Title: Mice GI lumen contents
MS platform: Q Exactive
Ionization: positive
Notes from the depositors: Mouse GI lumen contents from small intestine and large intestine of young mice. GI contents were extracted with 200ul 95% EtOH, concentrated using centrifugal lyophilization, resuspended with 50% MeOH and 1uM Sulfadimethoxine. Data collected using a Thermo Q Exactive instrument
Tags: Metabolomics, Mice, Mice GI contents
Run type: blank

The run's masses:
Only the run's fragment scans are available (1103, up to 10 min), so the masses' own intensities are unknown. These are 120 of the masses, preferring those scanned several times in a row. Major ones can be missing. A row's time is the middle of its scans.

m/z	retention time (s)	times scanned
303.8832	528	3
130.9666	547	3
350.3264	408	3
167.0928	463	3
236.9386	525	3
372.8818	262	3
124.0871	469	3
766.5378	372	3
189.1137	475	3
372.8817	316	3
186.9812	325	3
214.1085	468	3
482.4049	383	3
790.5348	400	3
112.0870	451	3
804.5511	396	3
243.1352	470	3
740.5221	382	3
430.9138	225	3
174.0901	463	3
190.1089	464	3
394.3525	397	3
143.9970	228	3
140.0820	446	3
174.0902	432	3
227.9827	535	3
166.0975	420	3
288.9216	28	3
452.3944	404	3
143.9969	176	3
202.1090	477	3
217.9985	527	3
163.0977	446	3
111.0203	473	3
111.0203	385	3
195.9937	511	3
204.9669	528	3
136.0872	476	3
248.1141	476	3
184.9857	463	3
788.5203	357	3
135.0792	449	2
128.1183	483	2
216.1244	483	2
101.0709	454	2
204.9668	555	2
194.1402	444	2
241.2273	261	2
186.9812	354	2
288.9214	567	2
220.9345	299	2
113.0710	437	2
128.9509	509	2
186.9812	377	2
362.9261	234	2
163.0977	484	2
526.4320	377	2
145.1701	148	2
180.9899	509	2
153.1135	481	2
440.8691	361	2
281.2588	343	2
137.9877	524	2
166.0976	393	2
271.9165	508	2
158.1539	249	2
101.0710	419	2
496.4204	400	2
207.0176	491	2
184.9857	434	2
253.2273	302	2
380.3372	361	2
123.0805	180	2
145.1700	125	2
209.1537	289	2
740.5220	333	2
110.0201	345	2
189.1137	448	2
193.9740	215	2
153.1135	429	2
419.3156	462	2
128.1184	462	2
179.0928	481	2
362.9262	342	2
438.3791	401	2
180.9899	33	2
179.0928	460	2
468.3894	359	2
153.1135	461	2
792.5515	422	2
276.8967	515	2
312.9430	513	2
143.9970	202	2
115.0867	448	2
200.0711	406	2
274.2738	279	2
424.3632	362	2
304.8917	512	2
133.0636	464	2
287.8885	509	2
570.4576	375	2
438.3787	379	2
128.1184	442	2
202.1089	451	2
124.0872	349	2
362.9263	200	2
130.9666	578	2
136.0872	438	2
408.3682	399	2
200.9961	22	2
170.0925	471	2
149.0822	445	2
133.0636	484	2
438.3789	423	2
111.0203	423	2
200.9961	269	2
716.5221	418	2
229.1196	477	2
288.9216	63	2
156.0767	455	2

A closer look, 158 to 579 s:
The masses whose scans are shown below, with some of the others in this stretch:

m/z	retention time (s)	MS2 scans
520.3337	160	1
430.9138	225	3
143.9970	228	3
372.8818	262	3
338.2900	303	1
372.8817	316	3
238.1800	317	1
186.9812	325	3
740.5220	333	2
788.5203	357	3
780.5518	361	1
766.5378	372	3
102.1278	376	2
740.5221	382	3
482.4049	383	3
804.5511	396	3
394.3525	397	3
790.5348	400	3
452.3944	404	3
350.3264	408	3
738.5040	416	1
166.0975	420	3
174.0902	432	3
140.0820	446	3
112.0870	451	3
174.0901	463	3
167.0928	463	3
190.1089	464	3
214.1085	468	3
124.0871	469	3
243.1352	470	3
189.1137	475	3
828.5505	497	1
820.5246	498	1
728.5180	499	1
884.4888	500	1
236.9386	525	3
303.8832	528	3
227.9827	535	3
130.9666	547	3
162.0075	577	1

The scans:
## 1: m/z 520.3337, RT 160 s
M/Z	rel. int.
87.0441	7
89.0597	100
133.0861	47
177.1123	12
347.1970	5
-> C22H46O12, seen as [M+NH4]+; assigned to undecaethylene glycol, OCCOCCOCCOCCOCCOCCOCCOCCOCCOCCOCCO. Confidence 0.96. Likely class: Organooxygen compounds.
Annotated peaks: m/z 87.0441 C4H7O2+ | m/z 89.0597 C4H9O2+ | m/z 133.0861 C6H13O3+ | m/z 177.1123 C8H17O4+
Structure candidates for C22H46O12 [M+NH4]+, most likely first: 96% undecaethylene glycol, OCCOCCOCCOCCOCCOCCOCCOCCOCCOCCOCCO | 4% none of these

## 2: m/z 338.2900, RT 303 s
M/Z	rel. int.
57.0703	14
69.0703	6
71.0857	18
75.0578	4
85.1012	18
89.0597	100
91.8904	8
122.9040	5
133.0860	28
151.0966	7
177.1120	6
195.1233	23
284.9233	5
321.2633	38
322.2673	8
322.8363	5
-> Ion C17H40NO5+, likely [M+NH4]+ of C17H36O5; structure open. Confidence 0.98. Likely class: Organooxygen compounds.
Annotated peaks: m/z 57.0703 C4H9+ | m/z 69.0703 C5H9+ | m/z 71.0857 C5H11+ | m/z 85.1012 C6H13+ | m/z 151.0966 C6H15O4+ | m/z 195.1233 C8H19O5+ | m/z 321.2633 C17H37O5+
Structure candidates for C17H36O5 [M+NH4]+, most likely first: 29% 2-[2-[2-(2-nonoxyethoxy)ethoxy]ethoxy]ethanol, CCCCCCCCCOCCOCCOCCOCCO | 18% 2-[2-[2-[2-(7-methyloctoxy)ethoxy]ethoxy]ethoxy]ethanol, CC(C)CCCCCCOCCOCCOCCOCCO | 9% 2-[2-[2-[2-(6-methyloctoxy)ethoxy]ethoxy]ethoxy]ethanol, CCC(C)CCCCCOCCOCCOCCOCCO | 44% none of these

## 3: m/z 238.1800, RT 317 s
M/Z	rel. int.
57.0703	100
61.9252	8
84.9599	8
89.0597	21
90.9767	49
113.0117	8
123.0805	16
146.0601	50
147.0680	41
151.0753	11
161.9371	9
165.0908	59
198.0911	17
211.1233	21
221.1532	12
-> Ion formula C14H24NO2+; adduct and structure open. Confidence 0.94.
Annotated peaks: m/z 57.0703 C4H9+ | m/z 123.0805 C8H11O+ | m/z 151.0753 C9H11O2+ | m/z 165.0908 C10H13O2+ | m/z 221.1532 C14H21O2+

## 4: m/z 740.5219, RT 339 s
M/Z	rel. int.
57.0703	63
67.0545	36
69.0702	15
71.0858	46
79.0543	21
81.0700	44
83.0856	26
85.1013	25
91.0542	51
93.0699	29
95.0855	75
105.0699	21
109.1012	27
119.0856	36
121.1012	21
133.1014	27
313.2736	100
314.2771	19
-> Ion formula C41H75NO8P+; adduct and structure open. Confidence 1.00. Likely class: Glycerophospholipids.
Annotated peaks: m/z 57.0703 C4H9+ | m/z 67.0545 C5H7+ | m/z 69.0702 C5H9+ | m/z 71.0858 C5H11+ | m/z 79.0543 C6H7+ | m/z 81.0700 C6H9+ | m/z 83.0856 C6H11+ | m/z 85.1013 C6H13+ | m/z 91.0542 C7H7+ | m/z 93.0699 C7H9+ | m/z 95.0855 C7H11+ | m/z 105.0699 C8H9+ | m/z 109.1012 C8H13+ | m/z 119.0856 C9H11+ | m/z 121.1012 C9H13+ | m/z 133.1014 C10H13+ | m/z 313.2736 C19H37O3+

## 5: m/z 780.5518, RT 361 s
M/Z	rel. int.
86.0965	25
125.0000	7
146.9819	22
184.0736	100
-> Ion formula C44H79NO8P+; adduct and structure open. Confidence 1.00. Likely class: Glycerophospholipids.
Annotated peaks: m/z 86.0965 C5H12N+ | m/z 125.0000 C2H6O4P+ | m/z 184.0736 C5H15NO4P+

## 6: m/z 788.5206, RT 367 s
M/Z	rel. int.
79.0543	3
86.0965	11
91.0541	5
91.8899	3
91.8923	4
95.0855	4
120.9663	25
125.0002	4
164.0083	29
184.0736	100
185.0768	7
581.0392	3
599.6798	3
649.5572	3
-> Ion formula C43H76NNaO8P+; adduct and structure open. Another ion of the same compound would help confirm this. Confidence 0.96.
Annotated peaks: m/z 86.0965 C5H12N+ | m/z 91.0541 C7H7+ | m/z 95.0855 C7H11+ | m/z 164.0083 C2H8NNaO4P+

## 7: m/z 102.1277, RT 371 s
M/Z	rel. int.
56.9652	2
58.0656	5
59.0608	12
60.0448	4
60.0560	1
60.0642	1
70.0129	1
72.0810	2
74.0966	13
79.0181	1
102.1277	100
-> Ion formula C6H16N+; adduct and structure open. Confidence 0.97. Likely class: Organonitrogen compounds. May be an in-source fragment.
Annotated peaks: m/z 58.0656 C3H8N+ | m/z 72.0810 C4H10N+ | m/z 74.0966 C4H12N+ | m/z 102.1277 C6H16N+ (precursor)

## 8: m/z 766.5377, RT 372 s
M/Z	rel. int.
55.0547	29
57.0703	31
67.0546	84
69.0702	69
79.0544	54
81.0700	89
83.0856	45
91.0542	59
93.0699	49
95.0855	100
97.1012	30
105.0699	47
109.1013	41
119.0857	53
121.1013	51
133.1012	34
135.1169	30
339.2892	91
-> Ion formula C43H77NO8P+; adduct and structure open. Confidence 0.99. Likely class: Glycerophospholipids.
Annotated peaks: m/z 55.0547 C4H7+ | m/z 57.0703 C4H9+ | m/z 67.0546 C5H7+ | m/z 69.0702 C5H9+ | m/z 79.0544 C6H7+ | m/z 81.0700 C6H9+ | m/z 83.0856 C6H11+ | m/z 91.0542 C7H7+ | m/z 93.0699 C7H9+ | m/z 95.0855 C7H11+ | m/z 97.1012 C7H13+ | m/z 105.0699 C8H9+ | m/z 109.1013 C8H13+ | m/z 119.0857 C9H11+ | m/z 121.1013 C9H13+ | m/z 133.1012 C10H13+ | m/z 135.1169 C10H15+ | m/z 339.2892 C21H39O3+

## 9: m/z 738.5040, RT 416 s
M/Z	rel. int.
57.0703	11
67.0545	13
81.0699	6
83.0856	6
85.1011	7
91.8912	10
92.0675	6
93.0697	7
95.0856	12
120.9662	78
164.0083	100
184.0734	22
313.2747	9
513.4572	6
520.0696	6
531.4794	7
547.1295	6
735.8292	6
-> Ion C39H74NNaO8P+, likely [M+Na]+ of C39H74NO8P; structure open. Confidence 0.83. Likely class: Glycerophospholipids.
Annotated peaks: m/z 57.0703 C4H9+ | m/z 67.0545 C5H7+ | m/z 81.0699 C6H9+ | m/z 83.0856 C6H11+ | m/z 85.1011 C6H13+ | m/z 93.0697 C7H9+ | m/z 95.0856 C7H11+ | m/z 164.0083 C2H8NNaO4P+ | m/z 313.2747 C19H37O3+

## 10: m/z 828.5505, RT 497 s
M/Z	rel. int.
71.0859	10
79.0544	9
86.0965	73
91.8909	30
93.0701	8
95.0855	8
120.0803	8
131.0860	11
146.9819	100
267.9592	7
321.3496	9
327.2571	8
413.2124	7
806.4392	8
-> Likely the lipid PC 38:6 (C46H80NO8P, [M+Na]+). This scan alone may not settle the call. Confidence 0.77.
Annotated peaks: m/z 71.0859 C5H11+ | m/z 79.0544 C6H7+ | m/z 86.0965 C5H12N+ | m/z 93.0701 C7H9+ | m/z 95.0855 C7H11+ | m/z 120.0803 C8H10N+ | m/z 131.0860 C10H11+ | m/z 146.9819 C2H5NaO4P+ | m/z 413.2124 C28H29O3+

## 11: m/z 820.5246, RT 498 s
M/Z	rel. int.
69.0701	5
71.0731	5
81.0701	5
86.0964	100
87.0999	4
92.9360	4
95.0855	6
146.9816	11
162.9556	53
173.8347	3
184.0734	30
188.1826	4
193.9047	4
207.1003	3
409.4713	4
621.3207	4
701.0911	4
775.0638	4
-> Small ions: 95.0855 C7H11+, 86.0964 C5H12N+.

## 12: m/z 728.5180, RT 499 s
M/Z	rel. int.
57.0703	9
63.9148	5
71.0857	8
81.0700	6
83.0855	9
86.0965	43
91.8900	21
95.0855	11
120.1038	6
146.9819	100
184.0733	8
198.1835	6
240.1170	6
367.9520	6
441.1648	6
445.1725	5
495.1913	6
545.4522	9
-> Best ion formula, uncertain: C38H76NNaO8P+. Confidence 0.57.
Annotated peaks: m/z 57.0703 C4H9+ | m/z 71.0857 C5H11+ | m/z 81.0700 C6H9+ | m/z 83.0855 C6H11+ | m/z 86.0965 C5H12N+ | m/z 95.0855 C7H11+ | m/z 146.9819 C2H5NaO4P+

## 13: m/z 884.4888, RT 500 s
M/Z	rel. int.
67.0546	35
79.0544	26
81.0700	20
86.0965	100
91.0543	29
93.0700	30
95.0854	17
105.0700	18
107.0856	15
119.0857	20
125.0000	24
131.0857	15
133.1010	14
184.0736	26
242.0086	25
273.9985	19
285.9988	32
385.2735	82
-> Small ions: 133.1010 C10H13+, 131.0857 C10H11+, 119.0857 C9H11+, 107.0856 C8H11+, 105.0700 C8H9+, 95.0854 C7H11+, 93.0700 C7H9+, 91.0543 C7H7+, 86.0965 C5H12N+, 81.0700 C6H9+, 79.0544 C6H7+, 67.0546 C5H7+.

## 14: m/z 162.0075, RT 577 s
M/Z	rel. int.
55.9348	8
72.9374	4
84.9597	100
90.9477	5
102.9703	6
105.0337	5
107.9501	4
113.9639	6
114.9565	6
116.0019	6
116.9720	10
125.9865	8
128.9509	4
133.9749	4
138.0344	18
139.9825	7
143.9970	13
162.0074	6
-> Reads as metal adduct ion. Confidence 0.64.

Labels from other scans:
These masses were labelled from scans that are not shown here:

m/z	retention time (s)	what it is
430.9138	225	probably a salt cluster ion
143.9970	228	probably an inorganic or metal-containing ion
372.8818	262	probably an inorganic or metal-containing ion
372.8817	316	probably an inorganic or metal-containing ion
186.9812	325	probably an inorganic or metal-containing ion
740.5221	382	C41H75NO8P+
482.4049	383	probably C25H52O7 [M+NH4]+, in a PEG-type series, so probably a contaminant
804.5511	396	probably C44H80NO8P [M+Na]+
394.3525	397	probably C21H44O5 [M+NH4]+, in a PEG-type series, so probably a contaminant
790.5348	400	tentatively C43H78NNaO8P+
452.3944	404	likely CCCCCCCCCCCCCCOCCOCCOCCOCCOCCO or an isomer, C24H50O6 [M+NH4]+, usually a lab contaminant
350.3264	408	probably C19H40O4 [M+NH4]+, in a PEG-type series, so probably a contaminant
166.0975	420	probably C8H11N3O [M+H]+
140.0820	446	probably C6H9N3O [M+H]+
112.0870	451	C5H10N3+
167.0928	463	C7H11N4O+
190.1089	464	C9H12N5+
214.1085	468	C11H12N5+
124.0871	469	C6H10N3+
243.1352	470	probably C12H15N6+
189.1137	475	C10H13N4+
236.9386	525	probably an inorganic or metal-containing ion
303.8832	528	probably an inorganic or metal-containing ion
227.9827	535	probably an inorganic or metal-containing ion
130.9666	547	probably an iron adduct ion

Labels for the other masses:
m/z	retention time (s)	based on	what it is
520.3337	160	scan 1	undecaethylene glycol, C22H46O12 [M+NH4]+, usually a lab contaminant
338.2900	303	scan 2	probably C17H36O5 [M+NH4]+
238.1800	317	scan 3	C14H24NO2+
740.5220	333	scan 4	C41H75NO8P+
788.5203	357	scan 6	probably C43H76NNaO8P+
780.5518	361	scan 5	C44H79NO8P+
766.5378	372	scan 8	C43H77NO8P+
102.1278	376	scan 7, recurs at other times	C6H16N+ (perhaps background, or a peak's tail)
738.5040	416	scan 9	probably C39H74NO8P [M+Na]+
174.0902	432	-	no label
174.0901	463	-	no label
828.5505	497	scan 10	likely PC 38:6, C46H80NO8P [M+Na]+
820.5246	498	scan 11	no label
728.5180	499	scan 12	tentatively C38H76NNaO8P+
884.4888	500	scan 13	no label
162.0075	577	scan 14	probably a metal adduct ion